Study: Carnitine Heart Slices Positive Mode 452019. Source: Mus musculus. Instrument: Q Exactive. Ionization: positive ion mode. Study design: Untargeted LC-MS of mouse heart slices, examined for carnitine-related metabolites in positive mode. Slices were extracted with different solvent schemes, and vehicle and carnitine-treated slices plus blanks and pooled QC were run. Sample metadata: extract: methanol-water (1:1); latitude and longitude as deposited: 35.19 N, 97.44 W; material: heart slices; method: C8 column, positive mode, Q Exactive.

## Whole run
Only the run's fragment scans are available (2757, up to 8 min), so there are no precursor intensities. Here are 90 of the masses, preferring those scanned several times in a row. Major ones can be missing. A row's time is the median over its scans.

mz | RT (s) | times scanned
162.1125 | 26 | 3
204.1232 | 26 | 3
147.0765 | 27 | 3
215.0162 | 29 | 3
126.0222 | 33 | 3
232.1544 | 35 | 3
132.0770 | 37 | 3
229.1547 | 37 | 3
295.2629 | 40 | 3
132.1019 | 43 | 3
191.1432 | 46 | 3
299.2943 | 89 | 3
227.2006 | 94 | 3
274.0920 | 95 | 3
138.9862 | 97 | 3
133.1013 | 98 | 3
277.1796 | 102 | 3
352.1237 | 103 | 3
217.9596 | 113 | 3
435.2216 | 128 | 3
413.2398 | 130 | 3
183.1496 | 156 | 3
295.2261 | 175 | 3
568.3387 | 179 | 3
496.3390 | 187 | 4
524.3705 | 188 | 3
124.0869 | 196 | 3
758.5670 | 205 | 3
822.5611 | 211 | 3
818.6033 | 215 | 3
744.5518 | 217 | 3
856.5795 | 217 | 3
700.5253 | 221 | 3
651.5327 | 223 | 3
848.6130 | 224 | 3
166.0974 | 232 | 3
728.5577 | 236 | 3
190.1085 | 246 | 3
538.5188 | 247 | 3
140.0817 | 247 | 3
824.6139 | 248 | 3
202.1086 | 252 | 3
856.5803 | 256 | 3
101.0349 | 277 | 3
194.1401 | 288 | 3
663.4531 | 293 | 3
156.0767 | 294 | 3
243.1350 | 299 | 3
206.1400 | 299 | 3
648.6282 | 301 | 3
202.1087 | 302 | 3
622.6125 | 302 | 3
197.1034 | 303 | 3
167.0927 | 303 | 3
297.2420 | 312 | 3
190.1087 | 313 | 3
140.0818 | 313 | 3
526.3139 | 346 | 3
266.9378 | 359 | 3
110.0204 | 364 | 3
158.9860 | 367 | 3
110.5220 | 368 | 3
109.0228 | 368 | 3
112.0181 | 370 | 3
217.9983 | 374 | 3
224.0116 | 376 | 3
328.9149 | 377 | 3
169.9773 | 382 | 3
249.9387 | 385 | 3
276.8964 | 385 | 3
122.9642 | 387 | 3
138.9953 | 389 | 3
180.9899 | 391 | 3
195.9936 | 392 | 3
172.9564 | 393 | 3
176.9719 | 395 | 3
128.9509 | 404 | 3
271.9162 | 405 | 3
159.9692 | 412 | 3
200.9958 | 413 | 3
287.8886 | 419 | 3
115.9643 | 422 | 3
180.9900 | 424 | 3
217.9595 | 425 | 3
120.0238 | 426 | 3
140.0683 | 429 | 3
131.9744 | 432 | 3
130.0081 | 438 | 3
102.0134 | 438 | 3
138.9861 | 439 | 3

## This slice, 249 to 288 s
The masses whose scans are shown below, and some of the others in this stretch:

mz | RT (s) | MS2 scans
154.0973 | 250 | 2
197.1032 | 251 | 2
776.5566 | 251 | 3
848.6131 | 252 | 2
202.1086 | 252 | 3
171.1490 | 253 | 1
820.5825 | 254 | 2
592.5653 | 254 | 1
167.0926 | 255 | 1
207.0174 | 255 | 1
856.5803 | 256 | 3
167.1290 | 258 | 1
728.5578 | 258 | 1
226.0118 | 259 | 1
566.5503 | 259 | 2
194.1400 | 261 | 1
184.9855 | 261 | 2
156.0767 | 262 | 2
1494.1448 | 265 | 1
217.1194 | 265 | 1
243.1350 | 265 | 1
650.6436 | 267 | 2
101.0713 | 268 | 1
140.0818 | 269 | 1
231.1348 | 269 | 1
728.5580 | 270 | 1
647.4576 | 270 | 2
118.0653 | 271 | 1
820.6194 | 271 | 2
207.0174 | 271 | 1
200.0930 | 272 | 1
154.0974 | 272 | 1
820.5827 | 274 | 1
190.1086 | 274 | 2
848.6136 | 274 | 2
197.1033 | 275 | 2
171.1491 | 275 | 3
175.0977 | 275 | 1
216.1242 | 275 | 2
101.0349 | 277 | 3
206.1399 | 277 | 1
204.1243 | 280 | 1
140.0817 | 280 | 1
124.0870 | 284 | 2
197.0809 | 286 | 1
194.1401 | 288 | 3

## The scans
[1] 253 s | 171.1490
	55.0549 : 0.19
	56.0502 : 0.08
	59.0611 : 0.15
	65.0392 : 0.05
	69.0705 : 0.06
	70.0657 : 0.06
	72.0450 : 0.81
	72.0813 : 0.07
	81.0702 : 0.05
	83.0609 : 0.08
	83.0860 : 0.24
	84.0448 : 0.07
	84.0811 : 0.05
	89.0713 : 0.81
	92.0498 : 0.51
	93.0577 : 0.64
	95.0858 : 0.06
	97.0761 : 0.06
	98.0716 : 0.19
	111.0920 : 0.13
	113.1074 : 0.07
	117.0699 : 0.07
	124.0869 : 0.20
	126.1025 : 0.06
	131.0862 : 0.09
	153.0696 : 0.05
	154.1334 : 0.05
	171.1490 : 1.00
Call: Ion C9H19N2O+, likely [M+H]+ of C9H18N2O; structure open. (p = 0.87).
Ranked candidates for C9H18N2O [M+H]+: 3-Cyclohexyl-1,1-dimethylurea, CN(C)C(=O)NC1CCCCC1 (0.35); none of these (0.65)
Annotated peaks: 171.1490: C9H19N2O+ precursor; 113.1074: C6H13N2+ (loss of C3H6O); 111.0920: C6H11N2+ (loss of C3H8O); 97.0761: C5H9N2+ (loss of C4H10O); 95.0858: C7H11+ (loss of C2H8N2O); 93.0577: C6H7N+•; 92.0498: C6H6N+; 89.0713: C3H9N2O+ (loss of C6H10); 84.0811: C5H10N+ (loss of C4H9NO); 84.0448: C4H6NO+ (loss of C5H13N); 83.0860: C6H11+ (loss of C3H8N2O); 83.0609: C4H7N2+ (loss of C5H12O); 81.0702: C6H9+ (loss of C3H10N2O); 72.0813: C4H10N+ (loss of C5H9NO); 72.0450: C3H6NO+ (loss of C6H13N); 70.0657: C4H8N+ (loss of C5H11NO); 69.0705: C5H9+ (loss of C4H10N2O); 65.0392: C5H5+; 59.0611: C2H7N2+ (loss of C7H12O); 56.0502: C3H6N+ (loss of C6H13NO); 55.0549: C4H7+ (loss of C5H12N2O)

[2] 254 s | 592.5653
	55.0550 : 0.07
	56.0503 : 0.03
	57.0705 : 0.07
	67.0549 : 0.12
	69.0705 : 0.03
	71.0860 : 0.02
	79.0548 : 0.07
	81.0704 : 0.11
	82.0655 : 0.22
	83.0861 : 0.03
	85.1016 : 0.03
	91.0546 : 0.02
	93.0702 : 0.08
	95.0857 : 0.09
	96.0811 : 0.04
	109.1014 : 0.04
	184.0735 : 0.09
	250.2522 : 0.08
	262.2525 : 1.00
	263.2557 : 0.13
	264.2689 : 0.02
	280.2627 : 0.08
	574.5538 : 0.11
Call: A weak lead: Cer 38:2;O2, C38H73NO3, [M+H]+. (p = 0.65).
Annotated peaks: 262.2525: C18H32N+; 95.0857: C7H11+; 93.0702: C7H9+; 82.0655: C5H8N+; 81.0704: C6H9+; 79.0548: C6H7+; 67.0549: C5H7+; 57.0705: C4H9+; 55.0550: C4H7+

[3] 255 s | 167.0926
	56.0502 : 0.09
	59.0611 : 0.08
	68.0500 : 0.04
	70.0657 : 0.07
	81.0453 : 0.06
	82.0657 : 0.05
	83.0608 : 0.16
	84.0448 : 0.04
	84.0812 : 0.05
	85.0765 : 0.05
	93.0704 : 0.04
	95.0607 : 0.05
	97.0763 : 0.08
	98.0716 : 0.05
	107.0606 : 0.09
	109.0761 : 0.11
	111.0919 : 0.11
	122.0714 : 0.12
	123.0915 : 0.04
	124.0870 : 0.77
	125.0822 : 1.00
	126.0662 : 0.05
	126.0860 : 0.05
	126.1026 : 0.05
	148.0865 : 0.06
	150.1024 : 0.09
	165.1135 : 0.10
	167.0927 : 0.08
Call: Ion C7H11N4O+, likely [M+H]+ of C7H10N4O; structure open. (p = 0.70).
Annotated peaks: 167.0927: C7H11N4O+ precursor; 126.0662: C5H8N3O+ (loss of C2H3N); 125.0822: C5H9N4+ (loss of C2H2O); 124.0870: C6H10N3+ (loss of HNCO); 122.0714: C6H8N3+ (loss of CH3NO); 111.0919: C6H11N2+ (loss of CN2O); 109.0761: C6H9N2+ (loss of CH2N2O); 107.0606: C6H7N2+ (loss of CH4N2O); 98.0716: C4H8N3+ (loss of C3H3NO); 97.0763: C5H9N2+ (loss of C2H2N2O); 95.0607: C5H7N2+ (loss of C2H4N2O); 85.0765: C4H9N2+ (loss of C3H2N2O); 84.0812: C5H10N+ (loss of C2HN3O); 84.0448: C4H6NO+ (loss of C3H5N3); 83.0608: C4H7N2+ (loss of C3H4N2O); 82.0657: C5H8N+ (loss of C2H3N3O); 81.0453: C4H5N2+ (loss of C3H6N2O); 70.0657: C4H8N+ (loss of C3H3N3O); 68.0500: C4H6N+ (loss of C3H5N3O); 59.0611: C2H7N2+ (loss of C5H4N2O); 56.0502: C3H6N+ (loss of C4H5N3O)

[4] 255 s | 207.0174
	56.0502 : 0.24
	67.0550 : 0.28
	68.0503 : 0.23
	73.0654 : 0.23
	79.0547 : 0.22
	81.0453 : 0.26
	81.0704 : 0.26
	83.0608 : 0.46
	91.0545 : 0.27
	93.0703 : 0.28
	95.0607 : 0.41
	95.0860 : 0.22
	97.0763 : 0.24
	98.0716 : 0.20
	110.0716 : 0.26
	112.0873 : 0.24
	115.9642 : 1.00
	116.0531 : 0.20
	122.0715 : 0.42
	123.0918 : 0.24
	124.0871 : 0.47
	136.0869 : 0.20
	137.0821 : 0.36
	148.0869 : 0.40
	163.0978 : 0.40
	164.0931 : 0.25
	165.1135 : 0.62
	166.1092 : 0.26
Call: Low-mass fragments fit 95.0607 C5H7N2+, 83.0608 C4H7N2+, 81.0453 C4H5N2+, 68.0503 C4H6N+, 56.0502 C3H6N+.

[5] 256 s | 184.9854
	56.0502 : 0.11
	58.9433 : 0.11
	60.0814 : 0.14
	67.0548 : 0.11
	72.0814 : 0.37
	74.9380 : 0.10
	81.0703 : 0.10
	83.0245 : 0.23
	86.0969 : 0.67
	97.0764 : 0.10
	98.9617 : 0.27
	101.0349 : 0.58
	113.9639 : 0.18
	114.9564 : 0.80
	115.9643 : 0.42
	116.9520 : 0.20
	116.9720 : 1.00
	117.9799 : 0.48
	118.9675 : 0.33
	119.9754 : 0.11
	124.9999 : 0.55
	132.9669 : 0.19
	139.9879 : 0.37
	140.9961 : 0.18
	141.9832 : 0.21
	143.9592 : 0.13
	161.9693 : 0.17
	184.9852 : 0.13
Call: Reads as inorganic or metal-containing ion. This scan alone may not settle the call. (p = 0.78)

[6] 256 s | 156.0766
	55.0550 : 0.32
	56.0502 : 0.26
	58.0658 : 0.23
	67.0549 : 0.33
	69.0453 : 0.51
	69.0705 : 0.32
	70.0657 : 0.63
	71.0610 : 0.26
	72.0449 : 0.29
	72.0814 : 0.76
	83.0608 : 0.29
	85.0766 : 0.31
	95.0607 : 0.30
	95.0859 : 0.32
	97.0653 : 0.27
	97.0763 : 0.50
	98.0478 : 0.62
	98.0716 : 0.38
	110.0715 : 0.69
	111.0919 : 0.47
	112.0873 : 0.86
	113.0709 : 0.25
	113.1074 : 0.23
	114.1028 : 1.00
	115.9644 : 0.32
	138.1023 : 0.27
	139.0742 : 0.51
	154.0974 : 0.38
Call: Composition C6H10N3O2+; not identified further. (p = 0.93).
Annotated peaks: 139.0742: C6H9N3O+•; 113.0709: C5H9N2O+ (loss of HNCO); 112.0873: C5H10N3+ (loss of CO2); 110.0715: C5H8N3+ (loss of CH2O2); 98.0716: C4H8N3+ (loss of C2H2O2); 97.0763: C5H9N2+ (loss of CHNO2); 95.0607: C5H7N2+ (loss of CH3NO2); 85.0766: C4H9N2+ (loss of C2HNO2); 83.0608: C4H7N2+ (loss of C2H3NO2); 72.0814: C4H10N+ (loss of C2N2O2); 72.0449: C3H6NO+ (loss of C3H4N2O); 71.0610: C3H7N2+ (loss of C3H3NO2); 70.0657: C4H8N+ (loss of C2H2N2O2); 69.0705: C5H9+ (loss of CHN3O2); 69.0453: C3H5N2+ (loss of C3H5NO2); 67.0549: C5H7+ (loss of CH3N3O2); 58.0658: C3H8N+ (loss of C3H2N2O2); 56.0502: C3H6N+ (loss of C3H4N2O2); 55.0550: C4H7+ (loss of C2H3N3O2)

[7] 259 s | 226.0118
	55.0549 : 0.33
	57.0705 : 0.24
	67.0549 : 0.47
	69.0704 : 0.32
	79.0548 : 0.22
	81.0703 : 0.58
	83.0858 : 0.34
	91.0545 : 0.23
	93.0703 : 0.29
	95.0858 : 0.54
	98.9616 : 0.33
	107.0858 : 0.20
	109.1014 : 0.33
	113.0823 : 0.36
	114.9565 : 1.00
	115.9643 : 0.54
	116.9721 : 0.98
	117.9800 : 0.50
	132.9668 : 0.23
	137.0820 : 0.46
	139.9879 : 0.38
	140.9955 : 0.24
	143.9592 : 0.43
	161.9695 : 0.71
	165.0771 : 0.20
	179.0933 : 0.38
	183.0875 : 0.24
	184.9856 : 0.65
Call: Reads as inorganic or metal-containing ion. This scan alone may not settle the call. (p = 0.78)

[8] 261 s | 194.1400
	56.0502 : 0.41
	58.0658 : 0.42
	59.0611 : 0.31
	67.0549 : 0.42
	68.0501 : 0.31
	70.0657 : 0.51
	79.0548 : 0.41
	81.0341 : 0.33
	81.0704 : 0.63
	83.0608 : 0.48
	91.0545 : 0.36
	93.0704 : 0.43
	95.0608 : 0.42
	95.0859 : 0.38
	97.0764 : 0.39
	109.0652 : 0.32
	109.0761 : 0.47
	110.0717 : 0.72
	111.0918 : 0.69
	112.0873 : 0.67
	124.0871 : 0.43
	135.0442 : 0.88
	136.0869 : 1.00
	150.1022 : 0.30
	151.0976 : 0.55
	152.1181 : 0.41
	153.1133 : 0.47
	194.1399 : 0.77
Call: Ion formula probably C9H16N5+. (p = 0.57).
Annotated peaks: 194.1399: C9H16N5+ precursor; 153.1133: C7H13N4+ (loss of C2H3N); 152.1181: C8H14N3+ (loss of CH2N2); 151.0976: C7H11N4+ (loss of C2H5N); 150.1022: C8H12N3+ (loss of CH4N2); 136.0869: C7H10N3+ (loss of C2H6N2); 124.0871: C6H10N3+ (loss of C3H6N2); 112.0873: C5H10N3+ (loss of C4H6N2); 111.0918: C6H11N2+ (loss of C3H5N3); 110.0717: C5H8N3+ (loss of C4H8N2); 109.0761: C6H9N2+ (loss of C3H7N3); 97.0764: C5H9N2+ (loss of C4H7N3); 95.0608: C5H7N2+ (loss of C4H9N3); 83.0608: C4H7N2+ (loss of C5H9N3); 81.0704: C6H9+ (loss of C3H7N5); 79.0548: C6H7+ (loss of C3H9N5); 70.0657: C4H8N+ (loss of C5H8N4); 68.0501: C4H6N+ (loss of C5H10N4); 67.0549: C5H7+ (loss of C4H9N5); 59.0611: C2H7N2+ (loss of C7H9N3); 58.0658: C3H8N+ (loss of C6H8N4); 56.0502: C3H6N+ (loss of C6H10N4)

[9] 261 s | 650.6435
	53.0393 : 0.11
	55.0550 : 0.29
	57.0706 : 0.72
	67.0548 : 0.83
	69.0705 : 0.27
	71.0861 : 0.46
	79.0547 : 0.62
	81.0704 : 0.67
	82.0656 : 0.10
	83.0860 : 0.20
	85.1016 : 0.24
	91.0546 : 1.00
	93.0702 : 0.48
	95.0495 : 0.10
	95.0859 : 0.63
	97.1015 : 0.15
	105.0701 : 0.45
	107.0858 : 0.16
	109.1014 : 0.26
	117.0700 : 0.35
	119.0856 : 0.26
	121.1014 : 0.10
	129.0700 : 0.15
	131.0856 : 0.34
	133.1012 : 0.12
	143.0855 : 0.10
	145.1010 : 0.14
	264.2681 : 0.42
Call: Likely the lipid Cer 42:1;O2 (C42H83NO3, [M+H]+). (p = 0.88).
Annotated peaks: 264.2681: C18H34N+; 145.1010: C11H13+; 143.0855: C11H11+; 133.1012: C10H13+; 131.0856: C10H11+; 129.0700: C10H9+; 121.1014: C9H13+; 119.0856: C9H11+; 117.0700: C9H9+; 109.1014: C8H13+; 107.0858: C8H11+; 105.0701: C8H9+; 97.1015: C7H13+; 95.0859: C7H11+; 95.0495: C6H7O+; 93.0702: C7H9+; 91.0546: C7H7+; 85.1016: C6H13+; 83.0860: C6H11+; 82.0656: C5H8N+; 81.0704: C6H9+; 79.0547: C6H7+; 71.0861: C5H11+; 69.0705: C5H9+; 67.0548: C5H7+; 57.0706: C4H9+; 55.0550: C4H7+; 53.0393: C4H5+

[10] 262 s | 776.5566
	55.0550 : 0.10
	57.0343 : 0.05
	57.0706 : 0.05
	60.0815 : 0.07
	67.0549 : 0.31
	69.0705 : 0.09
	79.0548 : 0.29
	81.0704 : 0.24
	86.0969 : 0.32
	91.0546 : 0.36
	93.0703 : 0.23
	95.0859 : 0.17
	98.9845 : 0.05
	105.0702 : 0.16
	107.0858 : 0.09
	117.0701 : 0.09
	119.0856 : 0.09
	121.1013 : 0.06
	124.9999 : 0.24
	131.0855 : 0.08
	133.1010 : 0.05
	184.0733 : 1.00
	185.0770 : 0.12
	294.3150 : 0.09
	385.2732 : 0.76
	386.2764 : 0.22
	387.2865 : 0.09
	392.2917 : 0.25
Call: Ion formula probably C45H79NO7P+. (p = 0.85). Likely class: Glycerophospholipids.
Annotated peaks: 392.2917: C20H43NO4P+; 294.3150: C20H40N+; 184.0733: C5H15NO4P+; 133.1010: C10H13+; 131.0855: C10H11+; 124.9999: C2H6O4P+; 121.1013: C9H13+; 119.0856: C9H11+; 117.0701: C9H9+; 107.0858: C8H11+; 105.0702: C8H9+; 98.9845: H4O4P+; 95.0859: C7H11+; 93.0703: C7H9+; 91.0546: C7H7+; 86.0969: C5H12N+; 81.0704: C6H9+; 79.0548: C6H7+; 69.0705: C5H9+; 67.0549: C5H7+; 60.0815: C3H10N+; 57.0706: C4H9+; 57.0343: C3H5O+; 55.0550: C4H7+

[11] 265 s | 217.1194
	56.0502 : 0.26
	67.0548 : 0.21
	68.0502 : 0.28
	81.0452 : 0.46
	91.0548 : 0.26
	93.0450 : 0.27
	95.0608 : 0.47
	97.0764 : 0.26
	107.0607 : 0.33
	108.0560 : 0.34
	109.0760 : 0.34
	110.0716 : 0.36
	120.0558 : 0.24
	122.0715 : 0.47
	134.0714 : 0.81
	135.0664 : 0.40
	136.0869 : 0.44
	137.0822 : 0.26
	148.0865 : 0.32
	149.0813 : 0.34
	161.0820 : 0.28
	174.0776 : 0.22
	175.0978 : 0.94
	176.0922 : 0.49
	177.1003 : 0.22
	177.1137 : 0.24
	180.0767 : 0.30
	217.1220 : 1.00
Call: Low-mass fragments fit 136.0869 C7H10N3+, 134.0714 C7H8N3+, 122.0715 C6H8N3+, 120.0558 C6H6N3+, 110.0716 C5H8N3+, 109.0760 C6H9N2+, 108.0560 C5H6N3+, 97.0764 C5H9N2+, 95.0608 C5H7N2+, 91.0548 C7H7+, 81.0452 C4H5N2+, 68.0502 C4H6N+, 67.0548 C5H7+, 56.0502 C3H6N+. Commonly read as 110.0716 (histidine immonium), 91.0548 (benzyl or tropylium), though other structures fit.

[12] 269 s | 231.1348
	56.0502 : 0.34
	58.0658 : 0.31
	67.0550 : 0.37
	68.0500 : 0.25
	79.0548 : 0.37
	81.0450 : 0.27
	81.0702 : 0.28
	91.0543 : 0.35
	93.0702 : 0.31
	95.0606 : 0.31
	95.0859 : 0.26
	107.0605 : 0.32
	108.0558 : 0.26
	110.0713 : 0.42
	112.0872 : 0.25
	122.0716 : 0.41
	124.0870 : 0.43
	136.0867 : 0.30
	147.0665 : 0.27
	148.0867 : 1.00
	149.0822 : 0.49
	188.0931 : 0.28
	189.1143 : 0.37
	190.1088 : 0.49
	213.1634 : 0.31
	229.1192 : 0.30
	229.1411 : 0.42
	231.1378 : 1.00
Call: Ion formula probably C11H15N6+. Another ion of the same compound would help confirm this. (p = 0.89).
Annotated peaks: 231.1378: C11H15N6+ precursor; 190.1088: C9H12N5+ (loss of C2H3N); 189.1143: C10H13N4+ (loss of CH2N2); 188.0931: C9H10N5+ (loss of C2H5N); 149.0822: C7H9N4+ (loss of C4H6N2); 148.0867: C8H10N3+ (loss of C3H5N3); 147.0665: C7H7N4+ (loss of C4H8N2); 136.0867: C7H10N3+ (loss of C4H5N3); 124.0870: C6H10N3+ (loss of C5H5N3); 122.0716: C6H8N3+ (loss of C5H7N3); 112.0872: C5H10N3+ (loss of C6H5N3); 110.0713: C5H8N3+ (loss of C6H7N3); 108.0558: C5H6N3+ (loss of C6H9N3); 107.0605: C6H7N2+ (loss of C5H8N4); 95.0859: C7H11+ (loss of C4H4N6); 95.0606: C5H7N2+ (loss of C6H8N4); 93.0702: C7H9+ (loss of C4H6N6); 91.0543: C7H7+ (loss of C4H8N6); 81.0702: C6H9+ (loss of C5H6N6); 81.0450: C4H5N2+ (loss of C7H10N4); 79.0548: C6H7+ (loss of C5H8N6); 68.0500: C4H6N+ (loss of C7H9N5); 67.0550: C5H7+ (loss of C6H8N6); 58.0658: C3H8N+ (loss of C8H7N5); 56.0502: C3H6N+ (loss of C8H9N5)

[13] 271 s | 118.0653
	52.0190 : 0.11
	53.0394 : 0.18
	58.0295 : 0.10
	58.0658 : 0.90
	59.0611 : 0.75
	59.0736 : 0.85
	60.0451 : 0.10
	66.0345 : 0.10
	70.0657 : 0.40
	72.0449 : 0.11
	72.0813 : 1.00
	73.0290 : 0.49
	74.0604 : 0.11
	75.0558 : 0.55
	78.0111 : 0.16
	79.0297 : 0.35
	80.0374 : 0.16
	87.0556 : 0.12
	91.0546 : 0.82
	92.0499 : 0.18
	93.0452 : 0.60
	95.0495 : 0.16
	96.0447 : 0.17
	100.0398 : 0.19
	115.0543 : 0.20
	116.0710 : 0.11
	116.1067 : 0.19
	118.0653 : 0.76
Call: Composition C8H8N+; not identified further. This scan alone may not settle the call.

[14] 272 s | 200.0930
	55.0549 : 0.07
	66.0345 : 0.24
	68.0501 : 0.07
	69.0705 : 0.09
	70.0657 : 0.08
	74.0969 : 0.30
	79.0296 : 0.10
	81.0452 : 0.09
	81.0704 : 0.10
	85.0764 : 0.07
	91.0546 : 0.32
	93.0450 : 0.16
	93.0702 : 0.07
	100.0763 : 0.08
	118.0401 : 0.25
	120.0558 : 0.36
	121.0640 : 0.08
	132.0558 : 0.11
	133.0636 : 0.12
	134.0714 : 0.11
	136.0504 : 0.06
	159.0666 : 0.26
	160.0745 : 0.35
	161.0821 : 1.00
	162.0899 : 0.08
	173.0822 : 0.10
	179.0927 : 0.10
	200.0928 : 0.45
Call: Ion formula probably C10H10N5+. This spectrum alone may not be enough to confirm it. (p = 0.69).
Annotated peaks: 200.0928: C10H10N5+ precursor; 173.0822: C9H9N4+ (loss of HCN); 161.0821: C8H9N4+ (loss of C2HN); 160.0745: C8H8N4+•; 159.0666: C8H7N4+ (loss of C2H3N); 134.0714: C7H8N3+ (loss of C3H2N2); 133.0636: C7H7N3+•; 132.0558: C7H6N3+ (loss of C3H4N2); 120.0558: C6H6N3+ (loss of C4H4N2); 118.0401: C6H4N3+ (loss of C4H6N2); 93.0450: C5H5N2+ (loss of C5H5N3); 91.0546: C7H7+ (loss of C3H3N5); 81.0452: C4H5N2+ (loss of C6H5N3); 79.0296: C4H3N2+ (loss of C6H7N3); 68.0501: C4H6N+ (loss of C6H4N4); 66.0345: C4H4N+ (loss of C6H6N4); 55.0549: C4H7+ (loss of C6H3N5)

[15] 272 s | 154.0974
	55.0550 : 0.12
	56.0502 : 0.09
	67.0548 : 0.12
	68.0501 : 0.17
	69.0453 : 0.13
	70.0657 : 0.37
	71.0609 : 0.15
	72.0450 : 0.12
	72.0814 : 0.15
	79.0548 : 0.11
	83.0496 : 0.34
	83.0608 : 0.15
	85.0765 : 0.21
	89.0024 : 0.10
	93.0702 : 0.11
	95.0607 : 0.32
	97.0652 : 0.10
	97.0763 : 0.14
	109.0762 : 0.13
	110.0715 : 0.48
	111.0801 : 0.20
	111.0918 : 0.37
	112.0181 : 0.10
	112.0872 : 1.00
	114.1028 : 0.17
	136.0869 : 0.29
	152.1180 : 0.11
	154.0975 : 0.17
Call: [M+H]+ of C7H11N3O; best candidate, uncertain: N-Acetylhistamine, CC(=O)NCCc1c[nH]cn1. (p = 0.58).
Ranked candidates for C7H11N3O [M+H]+: N-Acetylhistamine, CC(=O)NCCc1c[nH]cn1 (0.58); none of these (0.42)
Annotated peaks: 154.0975: C7H12N3O+ precursor; 136.0869: C7H10N3+ (loss of H2O); 112.0872: C5H10N3+ (loss of C2H2O); 111.0918: C6H11N2+ (loss of HNCO); 110.0715: C5H8N3+ (loss of C2H4O); 109.0762: C6H9N2+ (loss of CH3NO); 97.0763: C5H9N2+ (loss of C2H3NO); 95.0607: C5H7N2+ (loss of C2H5NO); 85.0765: C4H9N2+ (loss of C3H3NO); 83.0608: C4H7N2+ (loss of C3H5NO); 83.0496: C5H7O+ (loss of C2H5N3); 79.0548: C6H7+ (loss of CH5N3O); 72.0814: C4H10N+ (loss of C3H2N2O); 72.0450: C3H6NO+ (loss of C4H6N2); 71.0609: C3H7N2+ (loss of C4H5NO); 70.0657: C4H8N+ (loss of C3H4N2O); 69.0453: C3H5N2+ (loss of C4H7NO); 68.0501: C4H6N+ (loss of C3H6N2O); 67.0548: C5H7+ (loss of C2H5N3O); 56.0502: C3H6N+ (loss of C4H6N2O); 55.0550: C4H7+ (loss of C3H5N3O)

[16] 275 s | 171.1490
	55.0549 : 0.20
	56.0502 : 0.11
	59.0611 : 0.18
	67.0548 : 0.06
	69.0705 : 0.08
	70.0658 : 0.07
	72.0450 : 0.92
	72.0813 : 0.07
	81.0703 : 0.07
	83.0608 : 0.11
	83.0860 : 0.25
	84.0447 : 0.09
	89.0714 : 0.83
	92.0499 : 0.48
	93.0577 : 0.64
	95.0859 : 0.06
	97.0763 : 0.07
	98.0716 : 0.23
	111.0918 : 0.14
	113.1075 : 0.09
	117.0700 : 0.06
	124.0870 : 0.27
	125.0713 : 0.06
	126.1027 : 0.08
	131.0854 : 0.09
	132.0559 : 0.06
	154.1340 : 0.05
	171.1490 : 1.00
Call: Ion C9H19N2O+, likely [M+H]+ of C9H18N2O; structure open. (p = 0.86).
Ranked candidates for C9H18N2O [M+H]+: 3-Cyclohexyl-1,1-dimethylurea, CN(C)C(=O)NC1CCCCC1 (0.34); none of these (0.66)
Annotated peaks: 171.1490: C9H19N2O+ precursor; 113.1075: C6H13N2+ (loss of C3H6O); 111.0918: C6H11N2+ (loss of C3H8O); 97.0763: C5H9N2+ (loss of C4H10O); 95.0859: C7H11+ (loss of C2H8N2O); 93.0577: C6H7N+•; 92.0499: C6H6N+; 89.0714: C3H9N2O+ (loss of C6H10); 84.0447: C4H6NO+ (loss of C5H13N); 83.0860: C6H11+ (loss of C3H8N2O); 83.0608: C4H7N2+ (loss of C5H12O); 81.0703: C6H9+ (loss of C3H10N2O); 72.0813: C4H10N+ (loss of C5H9NO); 72.0450: C3H6NO+ (loss of C6H13N); 70.0658: C4H8N+ (loss of C5H11NO); 69.0705: C5H9+ (loss of C4H10N2O); 67.0548: C5H7+ (loss of C4H12N2O); 59.0611: C2H7N2+ (loss of C7H12O); 56.0502: C3H6N+ (loss of C6H13NO); 55.0549: C4H7+ (loss of C5H12N2O)

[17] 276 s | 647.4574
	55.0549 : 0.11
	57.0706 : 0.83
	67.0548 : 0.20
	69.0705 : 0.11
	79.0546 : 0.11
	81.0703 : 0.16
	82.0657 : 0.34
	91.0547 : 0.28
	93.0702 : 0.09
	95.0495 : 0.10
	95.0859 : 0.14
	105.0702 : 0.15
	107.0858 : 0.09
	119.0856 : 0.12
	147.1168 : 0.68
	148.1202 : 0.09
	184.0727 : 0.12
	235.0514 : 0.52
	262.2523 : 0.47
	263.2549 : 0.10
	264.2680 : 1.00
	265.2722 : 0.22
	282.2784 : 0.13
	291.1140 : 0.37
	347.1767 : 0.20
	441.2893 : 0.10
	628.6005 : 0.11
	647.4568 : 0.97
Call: Ion C42H64O3P+, likely [M+H]+ of C42H63O3P; structure open. (p = 0.88). Likely class: Benzene and substituted derivatives.
Annotated peaks: 647.4568: C42H64O3P+ precursor; 347.1767: C20H28O3P+; 291.1140: C16H20O3P+; 235.0514: C12H12O3P+; 147.1168: C11H15+; 119.0856: C9H11+; 107.0858: C8H11+; 105.0702: C8H9+; 95.0859: C7H11+; 93.0702: C7H9+; 91.0547: C7H7+; 81.0703: C6H9+; 79.0546: C6H7+; 69.0705: C5H9+; 67.0548: C5H7+; 57.0706: C4H9+; 55.0549: C4H7+

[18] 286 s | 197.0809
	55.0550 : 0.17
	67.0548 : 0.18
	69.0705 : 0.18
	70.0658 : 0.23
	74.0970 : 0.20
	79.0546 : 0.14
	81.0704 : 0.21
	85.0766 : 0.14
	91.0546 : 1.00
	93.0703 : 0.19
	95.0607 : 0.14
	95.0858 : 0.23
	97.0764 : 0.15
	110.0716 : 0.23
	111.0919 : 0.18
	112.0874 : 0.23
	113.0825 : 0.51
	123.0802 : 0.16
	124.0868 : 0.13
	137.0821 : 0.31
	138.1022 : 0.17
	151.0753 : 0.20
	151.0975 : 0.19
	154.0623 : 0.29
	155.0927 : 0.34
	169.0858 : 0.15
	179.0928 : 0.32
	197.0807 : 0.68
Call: Precursor loses CO to 169.0858, CH2O2 to 151.0753, C2H2O3 to 123.0802. Low-mass fragments fit 124.0868 C6H10N3+, 95.0858 C7H11+, 95.0607 C5H7N2+, 93.0703 C7H9+, 91.0546 C7H7+, 85.0766 C4H9N2+, 81.0704 C6H9+, 79.0546 C6H7+, 69.0705 C5H9+, 67.0548 C5H7+, 55.0550 C4H7+. Commonly read as 91.0546 (benzyl or tropylium), though other structures fit.

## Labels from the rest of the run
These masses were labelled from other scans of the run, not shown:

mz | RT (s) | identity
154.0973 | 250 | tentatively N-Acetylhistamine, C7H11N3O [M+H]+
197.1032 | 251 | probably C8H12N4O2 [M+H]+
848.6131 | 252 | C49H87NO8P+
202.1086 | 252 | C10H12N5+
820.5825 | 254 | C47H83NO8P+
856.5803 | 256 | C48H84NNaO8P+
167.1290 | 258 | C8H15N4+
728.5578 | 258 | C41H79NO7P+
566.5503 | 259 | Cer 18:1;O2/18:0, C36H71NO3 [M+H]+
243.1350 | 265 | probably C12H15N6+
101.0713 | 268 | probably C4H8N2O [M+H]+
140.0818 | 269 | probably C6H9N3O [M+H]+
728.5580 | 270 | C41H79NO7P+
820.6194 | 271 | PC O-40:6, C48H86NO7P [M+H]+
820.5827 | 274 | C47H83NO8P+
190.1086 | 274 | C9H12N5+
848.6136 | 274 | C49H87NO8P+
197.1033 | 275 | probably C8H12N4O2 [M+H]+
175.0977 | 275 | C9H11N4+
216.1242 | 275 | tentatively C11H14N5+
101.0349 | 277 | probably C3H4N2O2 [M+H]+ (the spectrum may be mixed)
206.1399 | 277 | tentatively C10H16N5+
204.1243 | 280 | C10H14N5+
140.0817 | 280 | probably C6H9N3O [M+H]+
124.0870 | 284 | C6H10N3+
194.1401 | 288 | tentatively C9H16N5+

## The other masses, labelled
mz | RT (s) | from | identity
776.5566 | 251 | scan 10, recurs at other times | tentatively C45H79NO7P+ (perhaps background, or a peak's tail)
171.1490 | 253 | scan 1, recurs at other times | probably C9H18N2O [M+H]+ (perhaps background, or a peak's tail)
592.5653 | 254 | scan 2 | tentatively Cer 38:2;O2, C38H73NO3 [M+H]+
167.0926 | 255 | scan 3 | probably C7H10N4O [M+H]+
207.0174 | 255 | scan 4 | unknown
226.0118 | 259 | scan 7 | probably an inorganic or metal-containing ion
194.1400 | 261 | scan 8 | tentatively C9H16N5+
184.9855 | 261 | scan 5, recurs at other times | probably an inorganic or metal-containing ion (perhaps background, or a peak's tail)
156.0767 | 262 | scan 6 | C6H10N3O2+
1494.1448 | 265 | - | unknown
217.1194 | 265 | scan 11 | unknown
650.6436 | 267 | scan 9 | likely Cer 42:1;O2, C42H83NO3 [M+H]+
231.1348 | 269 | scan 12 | tentatively C11H15N6+
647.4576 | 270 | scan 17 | probably C42H63O3P [M+H]+
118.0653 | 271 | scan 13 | probably C8H8N+
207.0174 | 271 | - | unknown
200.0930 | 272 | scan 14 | tentatively C10H10N5+
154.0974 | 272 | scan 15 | tentatively N-Acetylhistamine, C7H11N3O [M+H]+
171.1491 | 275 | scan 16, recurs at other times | probably C9H18N2O [M+H]+ (perhaps background, or a peak's tail)
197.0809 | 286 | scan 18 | unknown